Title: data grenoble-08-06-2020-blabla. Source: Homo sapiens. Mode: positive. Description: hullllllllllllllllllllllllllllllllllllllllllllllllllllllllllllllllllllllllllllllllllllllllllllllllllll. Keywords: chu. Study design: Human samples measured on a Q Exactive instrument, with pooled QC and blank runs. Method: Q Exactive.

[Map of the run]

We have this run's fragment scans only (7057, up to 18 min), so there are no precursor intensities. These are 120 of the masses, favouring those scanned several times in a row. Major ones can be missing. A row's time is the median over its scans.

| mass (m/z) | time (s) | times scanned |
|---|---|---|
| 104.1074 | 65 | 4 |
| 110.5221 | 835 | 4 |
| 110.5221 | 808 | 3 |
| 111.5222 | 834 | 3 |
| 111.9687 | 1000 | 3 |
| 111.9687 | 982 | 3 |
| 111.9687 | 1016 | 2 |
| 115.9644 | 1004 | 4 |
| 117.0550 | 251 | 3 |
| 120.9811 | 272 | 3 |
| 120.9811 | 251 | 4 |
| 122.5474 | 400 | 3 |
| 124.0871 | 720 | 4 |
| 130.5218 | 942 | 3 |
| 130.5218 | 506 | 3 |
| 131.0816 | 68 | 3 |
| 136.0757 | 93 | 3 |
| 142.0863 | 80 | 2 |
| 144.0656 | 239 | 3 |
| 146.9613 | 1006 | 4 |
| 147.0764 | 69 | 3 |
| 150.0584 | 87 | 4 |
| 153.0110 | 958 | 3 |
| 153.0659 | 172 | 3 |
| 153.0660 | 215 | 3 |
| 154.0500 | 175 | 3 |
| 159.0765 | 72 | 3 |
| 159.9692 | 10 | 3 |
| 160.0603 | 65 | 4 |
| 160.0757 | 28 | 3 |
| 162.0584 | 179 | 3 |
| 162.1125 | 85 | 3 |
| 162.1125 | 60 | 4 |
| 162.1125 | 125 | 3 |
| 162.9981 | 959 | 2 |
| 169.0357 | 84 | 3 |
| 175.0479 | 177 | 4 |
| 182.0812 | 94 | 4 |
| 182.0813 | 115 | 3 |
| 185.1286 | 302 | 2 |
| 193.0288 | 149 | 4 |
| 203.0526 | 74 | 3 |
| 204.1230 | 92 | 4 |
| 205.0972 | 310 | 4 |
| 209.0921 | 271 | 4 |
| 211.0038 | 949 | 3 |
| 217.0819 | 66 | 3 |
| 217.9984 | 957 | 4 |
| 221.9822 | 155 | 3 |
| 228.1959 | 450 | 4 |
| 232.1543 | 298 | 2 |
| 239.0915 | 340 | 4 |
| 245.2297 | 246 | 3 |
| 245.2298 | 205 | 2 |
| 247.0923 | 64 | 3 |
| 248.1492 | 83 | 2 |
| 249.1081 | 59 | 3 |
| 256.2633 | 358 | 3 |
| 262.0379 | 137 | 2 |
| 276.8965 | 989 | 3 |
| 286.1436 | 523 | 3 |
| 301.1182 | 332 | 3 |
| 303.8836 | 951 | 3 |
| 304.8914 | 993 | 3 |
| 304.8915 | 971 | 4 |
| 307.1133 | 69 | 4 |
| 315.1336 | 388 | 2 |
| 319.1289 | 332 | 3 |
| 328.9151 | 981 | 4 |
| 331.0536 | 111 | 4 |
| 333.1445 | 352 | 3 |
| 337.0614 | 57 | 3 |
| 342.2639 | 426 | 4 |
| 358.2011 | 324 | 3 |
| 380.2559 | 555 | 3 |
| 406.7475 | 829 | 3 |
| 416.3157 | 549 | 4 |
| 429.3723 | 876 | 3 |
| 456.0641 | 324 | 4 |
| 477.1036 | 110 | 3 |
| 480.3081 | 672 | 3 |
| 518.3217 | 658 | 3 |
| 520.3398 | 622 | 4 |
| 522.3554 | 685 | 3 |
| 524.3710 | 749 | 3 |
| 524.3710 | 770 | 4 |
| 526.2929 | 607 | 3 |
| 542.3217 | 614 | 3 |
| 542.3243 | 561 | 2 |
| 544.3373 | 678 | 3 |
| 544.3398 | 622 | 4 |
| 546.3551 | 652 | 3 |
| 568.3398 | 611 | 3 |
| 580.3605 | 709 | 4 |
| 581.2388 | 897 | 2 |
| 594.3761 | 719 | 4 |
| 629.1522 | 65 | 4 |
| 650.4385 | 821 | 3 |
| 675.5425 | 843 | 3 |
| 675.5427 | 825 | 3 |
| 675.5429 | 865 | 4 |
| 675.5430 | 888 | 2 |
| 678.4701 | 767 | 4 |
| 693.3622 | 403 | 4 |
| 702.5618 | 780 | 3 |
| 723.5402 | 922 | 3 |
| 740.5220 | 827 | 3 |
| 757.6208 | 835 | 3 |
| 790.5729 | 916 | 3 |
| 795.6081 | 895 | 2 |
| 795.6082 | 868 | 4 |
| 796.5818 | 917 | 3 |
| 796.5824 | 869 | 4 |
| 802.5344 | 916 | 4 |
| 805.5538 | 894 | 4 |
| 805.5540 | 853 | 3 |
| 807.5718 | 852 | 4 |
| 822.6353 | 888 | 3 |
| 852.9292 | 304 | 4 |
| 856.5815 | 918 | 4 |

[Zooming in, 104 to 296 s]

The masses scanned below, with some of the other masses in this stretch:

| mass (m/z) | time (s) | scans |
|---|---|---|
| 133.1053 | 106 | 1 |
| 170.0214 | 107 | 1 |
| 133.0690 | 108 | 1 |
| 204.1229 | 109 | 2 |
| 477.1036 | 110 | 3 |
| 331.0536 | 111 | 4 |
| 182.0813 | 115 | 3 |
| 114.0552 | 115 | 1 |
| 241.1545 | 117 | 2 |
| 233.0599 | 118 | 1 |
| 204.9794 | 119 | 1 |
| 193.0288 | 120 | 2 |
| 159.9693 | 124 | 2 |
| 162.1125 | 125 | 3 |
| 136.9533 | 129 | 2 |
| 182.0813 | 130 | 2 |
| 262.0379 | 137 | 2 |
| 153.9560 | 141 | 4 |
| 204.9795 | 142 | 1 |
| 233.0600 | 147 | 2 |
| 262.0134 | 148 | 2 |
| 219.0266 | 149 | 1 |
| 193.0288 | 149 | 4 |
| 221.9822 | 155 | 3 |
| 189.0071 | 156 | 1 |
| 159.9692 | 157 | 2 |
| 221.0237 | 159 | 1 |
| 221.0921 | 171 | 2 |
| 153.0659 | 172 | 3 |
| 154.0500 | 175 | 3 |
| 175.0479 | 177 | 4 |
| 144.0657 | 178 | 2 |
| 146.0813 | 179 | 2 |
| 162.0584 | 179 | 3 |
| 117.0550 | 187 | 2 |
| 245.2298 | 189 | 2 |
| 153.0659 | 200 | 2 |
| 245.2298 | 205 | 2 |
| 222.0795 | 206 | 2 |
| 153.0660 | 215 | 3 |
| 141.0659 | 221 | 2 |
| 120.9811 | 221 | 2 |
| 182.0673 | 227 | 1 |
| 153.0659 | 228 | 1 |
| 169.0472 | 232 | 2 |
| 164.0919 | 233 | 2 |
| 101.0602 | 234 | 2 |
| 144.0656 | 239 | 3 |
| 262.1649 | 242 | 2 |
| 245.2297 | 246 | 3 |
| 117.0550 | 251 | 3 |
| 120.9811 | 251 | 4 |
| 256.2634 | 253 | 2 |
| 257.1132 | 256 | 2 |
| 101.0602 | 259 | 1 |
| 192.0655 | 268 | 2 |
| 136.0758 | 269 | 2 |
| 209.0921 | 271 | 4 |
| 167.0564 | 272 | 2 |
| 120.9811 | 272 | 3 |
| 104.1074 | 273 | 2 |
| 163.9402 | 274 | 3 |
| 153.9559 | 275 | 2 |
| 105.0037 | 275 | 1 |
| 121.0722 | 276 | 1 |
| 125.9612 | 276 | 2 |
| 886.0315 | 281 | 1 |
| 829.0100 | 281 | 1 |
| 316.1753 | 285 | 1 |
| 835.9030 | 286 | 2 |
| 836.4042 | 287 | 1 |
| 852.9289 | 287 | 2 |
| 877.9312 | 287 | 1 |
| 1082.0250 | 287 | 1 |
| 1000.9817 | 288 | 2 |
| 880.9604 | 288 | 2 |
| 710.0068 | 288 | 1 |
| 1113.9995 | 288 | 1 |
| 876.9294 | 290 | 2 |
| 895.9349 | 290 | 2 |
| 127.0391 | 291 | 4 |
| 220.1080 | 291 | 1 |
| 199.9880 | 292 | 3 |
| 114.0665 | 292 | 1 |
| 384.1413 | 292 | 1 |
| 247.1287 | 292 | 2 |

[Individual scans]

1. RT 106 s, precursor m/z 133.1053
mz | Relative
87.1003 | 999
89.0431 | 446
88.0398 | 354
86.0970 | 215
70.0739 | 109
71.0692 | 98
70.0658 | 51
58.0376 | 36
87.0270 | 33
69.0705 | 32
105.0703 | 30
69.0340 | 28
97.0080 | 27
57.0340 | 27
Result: Ion formula C6H14NO2+; adduct and structure open. What was isolated is the M+1 isotope of that ion.

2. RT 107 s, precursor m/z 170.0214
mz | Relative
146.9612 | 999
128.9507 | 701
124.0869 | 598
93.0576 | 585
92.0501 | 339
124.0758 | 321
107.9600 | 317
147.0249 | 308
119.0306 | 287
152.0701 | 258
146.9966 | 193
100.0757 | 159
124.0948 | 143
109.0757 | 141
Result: Unknown.

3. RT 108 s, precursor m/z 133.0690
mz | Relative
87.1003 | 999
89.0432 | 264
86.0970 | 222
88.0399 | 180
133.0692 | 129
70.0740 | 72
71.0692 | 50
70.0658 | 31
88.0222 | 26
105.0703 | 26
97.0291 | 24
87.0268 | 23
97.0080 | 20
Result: Tentative composition C5H10NO3+. What was isolated is the M+1 isotope of that ion.

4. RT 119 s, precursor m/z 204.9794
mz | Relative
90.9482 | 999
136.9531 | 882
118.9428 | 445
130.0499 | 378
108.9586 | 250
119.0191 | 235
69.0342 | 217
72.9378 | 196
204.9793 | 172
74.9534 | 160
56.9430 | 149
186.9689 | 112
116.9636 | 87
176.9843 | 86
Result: Likely inorganic or metal-containing ion.

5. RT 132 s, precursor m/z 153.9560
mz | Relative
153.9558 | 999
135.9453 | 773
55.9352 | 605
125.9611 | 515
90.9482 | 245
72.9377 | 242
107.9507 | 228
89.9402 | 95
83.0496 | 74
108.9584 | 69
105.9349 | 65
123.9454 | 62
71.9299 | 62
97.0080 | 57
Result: Reads as iron adduct ion (FeC2H5NO2Na+).

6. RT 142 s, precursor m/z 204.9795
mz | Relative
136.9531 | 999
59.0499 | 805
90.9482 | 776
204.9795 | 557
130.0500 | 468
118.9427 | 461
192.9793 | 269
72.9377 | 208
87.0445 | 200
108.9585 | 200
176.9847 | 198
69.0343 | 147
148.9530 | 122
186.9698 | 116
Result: Likely inorganic or metal-containing ion.

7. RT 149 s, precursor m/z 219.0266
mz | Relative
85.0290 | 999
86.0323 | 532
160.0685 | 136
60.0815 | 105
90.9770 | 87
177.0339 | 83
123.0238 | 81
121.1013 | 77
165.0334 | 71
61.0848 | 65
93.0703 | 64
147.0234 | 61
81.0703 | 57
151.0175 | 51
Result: Small ions: 85.0290 C4H5O2+. Often a marker: 85.0290 (the acylcarnitine marker); isomers are possible.

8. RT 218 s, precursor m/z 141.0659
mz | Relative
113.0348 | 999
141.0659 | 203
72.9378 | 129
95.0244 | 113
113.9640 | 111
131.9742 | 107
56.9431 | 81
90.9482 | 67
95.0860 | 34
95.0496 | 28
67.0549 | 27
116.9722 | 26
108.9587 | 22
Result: [M+H]+ of C6H8N2O2; a weak lead is ethyl 1H-imidazole-5-carboxylate, CCOC(=O)c1cnc[nH]1 or something close to it.
Ranked candidates for C6H8N2O2 [M+H]+: ethyl 1H-imidazole-5-carboxylate, CCOC(=O)c1cnc[nH]1, p=42% | none of these, p=58%
Annotated peaks: 95.0244 C4H3N2O+ (loss of C2H6O) | 113.0348 C4H5N2O2+ (loss of C2H4) | 141.0659 C6H9N2O2+ precursor

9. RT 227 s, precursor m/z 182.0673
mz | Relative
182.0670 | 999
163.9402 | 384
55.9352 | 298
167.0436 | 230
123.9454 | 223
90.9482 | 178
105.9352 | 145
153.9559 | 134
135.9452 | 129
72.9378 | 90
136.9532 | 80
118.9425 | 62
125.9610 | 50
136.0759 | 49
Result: Tentative composition C6H8N5O2+.

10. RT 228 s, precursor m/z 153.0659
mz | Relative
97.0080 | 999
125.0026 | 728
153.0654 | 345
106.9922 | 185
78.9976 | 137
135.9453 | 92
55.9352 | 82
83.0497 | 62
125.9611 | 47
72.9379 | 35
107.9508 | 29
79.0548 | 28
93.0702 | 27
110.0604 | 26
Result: Ion formula C7H9N2O2+; adduct and structure open. Some main peaks are unassigned, so the spectrum may be mixed.

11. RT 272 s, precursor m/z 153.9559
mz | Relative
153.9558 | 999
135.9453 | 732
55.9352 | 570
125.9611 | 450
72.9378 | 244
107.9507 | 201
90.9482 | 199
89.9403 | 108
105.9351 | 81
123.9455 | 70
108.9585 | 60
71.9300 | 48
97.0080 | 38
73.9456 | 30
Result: Reads as iron adduct ion (FeC2H5NO2Na+).

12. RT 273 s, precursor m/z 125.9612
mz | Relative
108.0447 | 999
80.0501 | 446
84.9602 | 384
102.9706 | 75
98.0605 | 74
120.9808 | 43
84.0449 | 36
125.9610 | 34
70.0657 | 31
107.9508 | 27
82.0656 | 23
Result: No confident match or formula.

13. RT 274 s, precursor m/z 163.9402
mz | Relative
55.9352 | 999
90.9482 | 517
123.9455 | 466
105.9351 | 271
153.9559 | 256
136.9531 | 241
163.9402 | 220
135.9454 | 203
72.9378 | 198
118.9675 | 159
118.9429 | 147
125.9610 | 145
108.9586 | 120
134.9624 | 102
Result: Likely inorganic or metal-containing ion.

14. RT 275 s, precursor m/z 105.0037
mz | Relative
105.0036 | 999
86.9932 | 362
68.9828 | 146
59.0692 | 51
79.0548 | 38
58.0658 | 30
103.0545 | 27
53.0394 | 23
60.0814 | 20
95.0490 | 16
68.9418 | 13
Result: Losses from the precursor: H2O to 86.9932, 2 H2O to 68.9828.

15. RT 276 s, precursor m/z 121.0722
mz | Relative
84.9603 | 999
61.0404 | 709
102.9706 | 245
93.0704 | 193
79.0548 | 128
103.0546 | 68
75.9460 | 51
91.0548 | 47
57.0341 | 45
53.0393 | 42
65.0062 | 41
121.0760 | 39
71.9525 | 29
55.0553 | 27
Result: Possibly a dimer of the ion at 61.0404.

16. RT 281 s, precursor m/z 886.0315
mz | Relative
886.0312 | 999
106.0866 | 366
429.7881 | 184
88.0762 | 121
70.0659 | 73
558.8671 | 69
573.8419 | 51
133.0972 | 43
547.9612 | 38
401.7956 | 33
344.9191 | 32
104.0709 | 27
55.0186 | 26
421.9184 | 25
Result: Small ions: 133.0972 C5H13N2O2+, 106.0866 C4H12NO2+, 104.0709 C4H10NO2+, 88.0762 C4H10NO+, 70.0659 C4H8N+, 55.0186 C3H3O+. Often a marker: 70.0659 (proline immonium); isomers are possible.

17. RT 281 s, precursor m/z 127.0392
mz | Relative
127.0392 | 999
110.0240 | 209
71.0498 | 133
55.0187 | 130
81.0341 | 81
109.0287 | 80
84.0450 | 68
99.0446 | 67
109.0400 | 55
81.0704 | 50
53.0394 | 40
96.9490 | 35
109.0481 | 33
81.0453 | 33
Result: Ion formula C6H7O3+; adduct and structure open. Class: Pyrans.
Annotated peaks: 53.0394 C4H5+ (loss of C2H2O3) | 55.0187 C3H3O+ (loss of C3H4O2) | 71.0498 C4H7O+ (loss of C2O2) | 81.0341 C5H5O+ (loss of CH2O2) | 99.0446 C5H7O2+ (loss of CO) | 109.0287 C6H5O2+ (loss of H2O) | 127.0392 C6H7O3+ precursor

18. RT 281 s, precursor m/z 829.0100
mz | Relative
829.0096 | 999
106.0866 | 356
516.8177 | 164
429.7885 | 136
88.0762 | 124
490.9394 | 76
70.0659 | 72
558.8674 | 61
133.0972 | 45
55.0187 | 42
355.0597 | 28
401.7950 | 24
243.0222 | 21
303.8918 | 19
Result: Small ions: 133.0972 C5H13N2O2+, 106.0866 C4H12NO2+, 88.0762 C4H10NO+, 70.0659 C4H8N+. Often a marker: 70.0659 (proline immonium); isomers are possible.

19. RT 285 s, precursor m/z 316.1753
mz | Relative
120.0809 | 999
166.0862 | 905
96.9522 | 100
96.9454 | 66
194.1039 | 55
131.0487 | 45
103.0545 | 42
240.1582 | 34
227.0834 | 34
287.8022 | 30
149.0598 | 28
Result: A weak lead: CAR 8:2;O2, C15H25NO6, [M+H]+. A better scan would help confirm this.
Annotated peaks: 103.0545 C8H7+ | 120.0809 C8H10N+ | 131.0487 C9H7O+ | 166.0862 C9H12NO2+ | 194.1039 C7H16NO5+

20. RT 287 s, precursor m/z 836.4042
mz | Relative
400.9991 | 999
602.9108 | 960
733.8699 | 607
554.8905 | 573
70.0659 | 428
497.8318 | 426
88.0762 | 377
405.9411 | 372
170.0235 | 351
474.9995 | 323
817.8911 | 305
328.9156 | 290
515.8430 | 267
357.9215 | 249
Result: Small ions: 88.0762 C4H10NO+, 70.0659 C4H8N+. Often a marker: 70.0659 (proline immonium); isomers are possible.

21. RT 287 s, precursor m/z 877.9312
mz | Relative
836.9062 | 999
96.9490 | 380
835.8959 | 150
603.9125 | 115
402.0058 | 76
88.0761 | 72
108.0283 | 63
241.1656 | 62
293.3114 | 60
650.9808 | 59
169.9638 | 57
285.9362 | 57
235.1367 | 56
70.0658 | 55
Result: Small ions: 88.0761 C4H10NO+, 70.0658 C4H8N+.

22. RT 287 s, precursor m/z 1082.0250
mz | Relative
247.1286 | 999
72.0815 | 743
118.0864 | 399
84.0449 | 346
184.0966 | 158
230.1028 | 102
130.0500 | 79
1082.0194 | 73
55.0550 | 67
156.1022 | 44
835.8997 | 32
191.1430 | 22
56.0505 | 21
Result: Small ions: 130.0500 C5H8NO3+, 118.0864 C5H12NO2+, 84.0449 C4H6NO+, 72.0815 C4H10N+. Often a marker: 84.0449 (glutamate or glutamine fragment); isomers are possible.

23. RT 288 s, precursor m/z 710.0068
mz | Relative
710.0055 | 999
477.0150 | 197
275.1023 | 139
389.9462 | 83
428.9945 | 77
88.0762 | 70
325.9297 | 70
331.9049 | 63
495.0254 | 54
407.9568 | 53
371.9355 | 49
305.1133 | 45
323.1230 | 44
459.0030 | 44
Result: Small ions: 88.0762 C4H10NO+.

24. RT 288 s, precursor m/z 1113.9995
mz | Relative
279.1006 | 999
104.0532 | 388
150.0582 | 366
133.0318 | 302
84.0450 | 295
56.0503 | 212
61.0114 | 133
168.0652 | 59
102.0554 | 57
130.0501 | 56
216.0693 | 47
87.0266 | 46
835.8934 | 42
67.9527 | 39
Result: Small ions: 130.0501 C5H8NO3+, 102.0554 C4H8NO2+, 84.0450 C4H6NO+. Often a marker: 84.0450 (glutamate or glutamine fragment); isomers are possible.

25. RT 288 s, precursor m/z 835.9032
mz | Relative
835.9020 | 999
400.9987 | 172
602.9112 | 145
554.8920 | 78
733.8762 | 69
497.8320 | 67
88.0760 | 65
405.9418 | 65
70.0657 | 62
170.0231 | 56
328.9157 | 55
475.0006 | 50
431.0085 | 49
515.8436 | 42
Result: Small ions: 88.0760 C4H10NO+, 70.0657 C4H8N+. Often a marker: 70.0657 (proline immonium); isomers are possible.

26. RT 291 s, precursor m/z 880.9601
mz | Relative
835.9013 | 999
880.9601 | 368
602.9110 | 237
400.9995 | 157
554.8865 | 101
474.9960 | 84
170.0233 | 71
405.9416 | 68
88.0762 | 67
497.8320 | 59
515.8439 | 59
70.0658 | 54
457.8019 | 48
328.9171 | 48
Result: Small ions: 88.0762 C4H10NO+, 70.0658 C4H8N+.

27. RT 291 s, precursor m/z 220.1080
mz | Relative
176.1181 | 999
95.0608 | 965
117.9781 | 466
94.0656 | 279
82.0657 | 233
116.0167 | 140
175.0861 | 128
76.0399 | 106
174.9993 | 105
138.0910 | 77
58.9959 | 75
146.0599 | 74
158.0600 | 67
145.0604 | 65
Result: C11H14N3O2+; most likely C11H13N3O2 as [M+H]+. No structure assigned.
Annotated peaks: 76.0399 C2H6NO2+ | 82.0657 C5H8N+ | 94.0656 C6H8N+ | 95.0608 C5H7N2+ | 138.0910 C8H12NO+ (loss of C3H2N2O) | 146.0599 C9H8NO+ (loss of C2H6N2O) | 158.0600 C10H8NO+ (loss of CH6N2O) | 176.1181 C10H14N3+ (loss of CO2)

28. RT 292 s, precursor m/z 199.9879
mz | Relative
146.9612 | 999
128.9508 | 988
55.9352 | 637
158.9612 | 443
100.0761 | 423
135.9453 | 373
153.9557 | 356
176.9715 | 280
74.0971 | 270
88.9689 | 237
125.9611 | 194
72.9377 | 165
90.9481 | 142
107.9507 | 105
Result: Likely inorganic or metal-containing ion.

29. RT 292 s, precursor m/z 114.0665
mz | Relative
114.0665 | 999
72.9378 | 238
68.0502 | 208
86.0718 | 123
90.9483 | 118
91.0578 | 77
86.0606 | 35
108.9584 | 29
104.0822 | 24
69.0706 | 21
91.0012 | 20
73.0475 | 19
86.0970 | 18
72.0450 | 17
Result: Tentative composition C4H8N3O+.

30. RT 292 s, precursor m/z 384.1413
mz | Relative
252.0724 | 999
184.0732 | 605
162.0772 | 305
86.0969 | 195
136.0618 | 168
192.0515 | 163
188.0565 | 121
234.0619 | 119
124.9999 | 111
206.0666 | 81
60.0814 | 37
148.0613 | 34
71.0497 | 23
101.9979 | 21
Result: Small ions: 136.0618 C5H6N5+, 86.0969 C5H12N+. Often a marker: 136.0618 (protonated adenine); isomers are possible.

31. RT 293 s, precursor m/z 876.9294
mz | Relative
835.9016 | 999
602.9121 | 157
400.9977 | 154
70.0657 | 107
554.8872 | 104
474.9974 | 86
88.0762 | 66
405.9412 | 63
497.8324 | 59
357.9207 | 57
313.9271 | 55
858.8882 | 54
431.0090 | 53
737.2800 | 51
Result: Small ions: 88.0762 C4H10NO+, 70.0657 C4H8N+.

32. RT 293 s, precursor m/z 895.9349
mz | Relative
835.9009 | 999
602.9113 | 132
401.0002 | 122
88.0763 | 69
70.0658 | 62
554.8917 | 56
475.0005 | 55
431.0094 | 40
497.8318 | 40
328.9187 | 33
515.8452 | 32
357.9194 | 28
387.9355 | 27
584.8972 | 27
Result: Small ions: 88.0763 C4H10NO+, 70.0658 C4H8N+.

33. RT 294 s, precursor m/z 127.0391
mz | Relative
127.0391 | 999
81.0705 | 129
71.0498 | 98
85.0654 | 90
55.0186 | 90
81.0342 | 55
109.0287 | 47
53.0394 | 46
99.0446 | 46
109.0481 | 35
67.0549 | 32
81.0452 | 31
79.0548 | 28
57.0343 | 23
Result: Ion formula C6H7O3+; adduct and structure open.
Annotated peaks: 53.0394 C4H5+ (loss of C2H2O3) | 55.0186 C3H3O+ (loss of C3H4O2) | 57.0343 C3H5O+ (loss of C3H2O2) | 71.0498 C4H7O+ (loss of C2O2) | 81.0342 C5H5O+ (loss of CH2O2) | 99.0446 C5H7O2+ (loss of CO) | 109.0287 C6H5O2+ (loss of H2O) | 127.0391 C6H7O3+ precursor

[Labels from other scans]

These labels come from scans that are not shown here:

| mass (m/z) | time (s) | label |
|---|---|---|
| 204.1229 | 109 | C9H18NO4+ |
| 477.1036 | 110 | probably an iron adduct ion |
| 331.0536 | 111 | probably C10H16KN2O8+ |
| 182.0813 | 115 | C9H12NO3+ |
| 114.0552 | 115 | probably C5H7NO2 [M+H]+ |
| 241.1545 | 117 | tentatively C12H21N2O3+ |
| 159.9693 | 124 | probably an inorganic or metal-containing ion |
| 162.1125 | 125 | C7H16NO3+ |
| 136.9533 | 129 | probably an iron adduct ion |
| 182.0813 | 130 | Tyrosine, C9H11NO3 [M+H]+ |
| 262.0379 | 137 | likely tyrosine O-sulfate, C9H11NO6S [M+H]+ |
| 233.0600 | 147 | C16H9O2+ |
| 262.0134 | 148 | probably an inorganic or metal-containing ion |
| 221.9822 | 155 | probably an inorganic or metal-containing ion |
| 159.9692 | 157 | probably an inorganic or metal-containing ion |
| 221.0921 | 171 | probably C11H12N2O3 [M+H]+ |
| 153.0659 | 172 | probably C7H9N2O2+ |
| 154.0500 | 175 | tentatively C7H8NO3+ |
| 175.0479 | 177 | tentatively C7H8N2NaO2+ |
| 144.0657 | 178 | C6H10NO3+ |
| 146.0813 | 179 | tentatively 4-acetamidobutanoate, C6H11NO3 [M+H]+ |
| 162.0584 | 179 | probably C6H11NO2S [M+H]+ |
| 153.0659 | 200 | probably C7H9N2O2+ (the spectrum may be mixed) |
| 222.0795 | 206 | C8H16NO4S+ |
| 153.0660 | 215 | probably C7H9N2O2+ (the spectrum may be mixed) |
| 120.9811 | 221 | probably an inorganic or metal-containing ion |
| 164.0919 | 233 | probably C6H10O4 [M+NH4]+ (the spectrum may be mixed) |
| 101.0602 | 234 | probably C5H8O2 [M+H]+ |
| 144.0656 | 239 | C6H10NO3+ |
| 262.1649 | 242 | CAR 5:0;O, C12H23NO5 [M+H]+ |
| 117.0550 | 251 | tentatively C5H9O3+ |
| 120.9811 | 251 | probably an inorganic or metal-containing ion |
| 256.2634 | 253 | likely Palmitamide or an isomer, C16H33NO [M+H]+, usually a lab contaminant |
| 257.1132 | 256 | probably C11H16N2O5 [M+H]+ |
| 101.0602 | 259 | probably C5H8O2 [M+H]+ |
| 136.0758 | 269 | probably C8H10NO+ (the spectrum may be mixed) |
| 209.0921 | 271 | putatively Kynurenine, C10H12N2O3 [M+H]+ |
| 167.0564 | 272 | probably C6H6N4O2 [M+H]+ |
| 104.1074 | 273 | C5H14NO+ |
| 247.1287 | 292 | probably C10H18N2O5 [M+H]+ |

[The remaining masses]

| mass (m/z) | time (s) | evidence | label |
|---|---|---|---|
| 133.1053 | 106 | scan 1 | perhaps an isotope peak of C6H14NO2+ |
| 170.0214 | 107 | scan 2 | unassigned |
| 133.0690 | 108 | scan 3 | perhaps an isotope peak of C5H10NO3+ |
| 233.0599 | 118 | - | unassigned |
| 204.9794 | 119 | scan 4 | probably an inorganic or metal-containing ion |
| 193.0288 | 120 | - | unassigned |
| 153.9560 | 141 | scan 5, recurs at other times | probably an iron adduct ion (perhaps background, or a peak's tail) |
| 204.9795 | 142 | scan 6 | probably an inorganic or metal-containing ion |
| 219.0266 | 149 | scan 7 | unassigned |
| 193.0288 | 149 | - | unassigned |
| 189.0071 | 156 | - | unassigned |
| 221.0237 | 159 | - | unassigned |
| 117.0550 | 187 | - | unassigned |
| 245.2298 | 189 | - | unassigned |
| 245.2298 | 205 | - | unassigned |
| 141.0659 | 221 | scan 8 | tentatively ethyl 1H-imidazole-5-carboxylate or an isomer, C6H8N2O2 [M+H]+ |
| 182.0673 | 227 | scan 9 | tentatively C6H8N5O2+ |
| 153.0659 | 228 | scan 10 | probably C7H9N2O2+ (the spectrum may be mixed) |
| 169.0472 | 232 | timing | probably [M+Na]+ of the molecule that gives 164.0919 (C6H10O4) |
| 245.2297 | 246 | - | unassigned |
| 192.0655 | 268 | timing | probably [M+H-NH3]+ of the molecule that gives 209.0921 (putatively Kynurenine) |
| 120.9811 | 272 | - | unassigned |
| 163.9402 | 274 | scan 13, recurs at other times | probably an inorganic or metal-containing ion (perhaps background, or a peak's tail) |
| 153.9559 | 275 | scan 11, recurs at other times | probably an iron adduct ion (perhaps background, or a peak's tail) |
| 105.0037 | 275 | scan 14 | unassigned |
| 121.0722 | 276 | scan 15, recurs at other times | unassigned (perhaps background, or a peak's tail) |
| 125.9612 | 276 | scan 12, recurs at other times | unassigned (perhaps background, or a peak's tail) |
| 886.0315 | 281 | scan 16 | unassigned |
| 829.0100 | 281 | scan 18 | unassigned |
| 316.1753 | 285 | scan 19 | tentatively CAR 8:2;O2, C15H25NO6 [M+H]+ |
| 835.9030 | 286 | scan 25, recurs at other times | unassigned (perhaps background, or a peak's tail) |
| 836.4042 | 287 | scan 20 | unassigned |
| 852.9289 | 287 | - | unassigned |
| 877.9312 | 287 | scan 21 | unassigned |
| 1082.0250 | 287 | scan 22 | unassigned |
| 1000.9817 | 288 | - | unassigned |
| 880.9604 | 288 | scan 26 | unassigned |
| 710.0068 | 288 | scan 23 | unassigned |
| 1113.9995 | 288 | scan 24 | unassigned |
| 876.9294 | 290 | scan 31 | unassigned |
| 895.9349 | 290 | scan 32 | unassigned |
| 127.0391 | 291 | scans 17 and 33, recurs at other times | C6H7O3+ (perhaps background, or a peak's tail) |
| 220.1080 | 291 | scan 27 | probably C11H13N3O2 [M+H]+ |
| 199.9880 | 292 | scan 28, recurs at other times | probably an inorganic or metal-containing ion (perhaps background, or a peak's tail) |
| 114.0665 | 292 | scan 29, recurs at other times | tentatively C4H8N3O+ (perhaps background, or a peak's tail) |
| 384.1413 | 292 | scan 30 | unassigned |

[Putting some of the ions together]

- At 233 s, 2 masses probably come from one molecule, C6H10O4: 164.0919 [M+NH4]+ and 169.0472 [M+Na]+.
- At 271 s, 2 masses probably come from one molecule, putatively Kynurenine (C10H12N2O3): 209.0921 [M+H]+ and 192.0655 [M+H-NH3]+.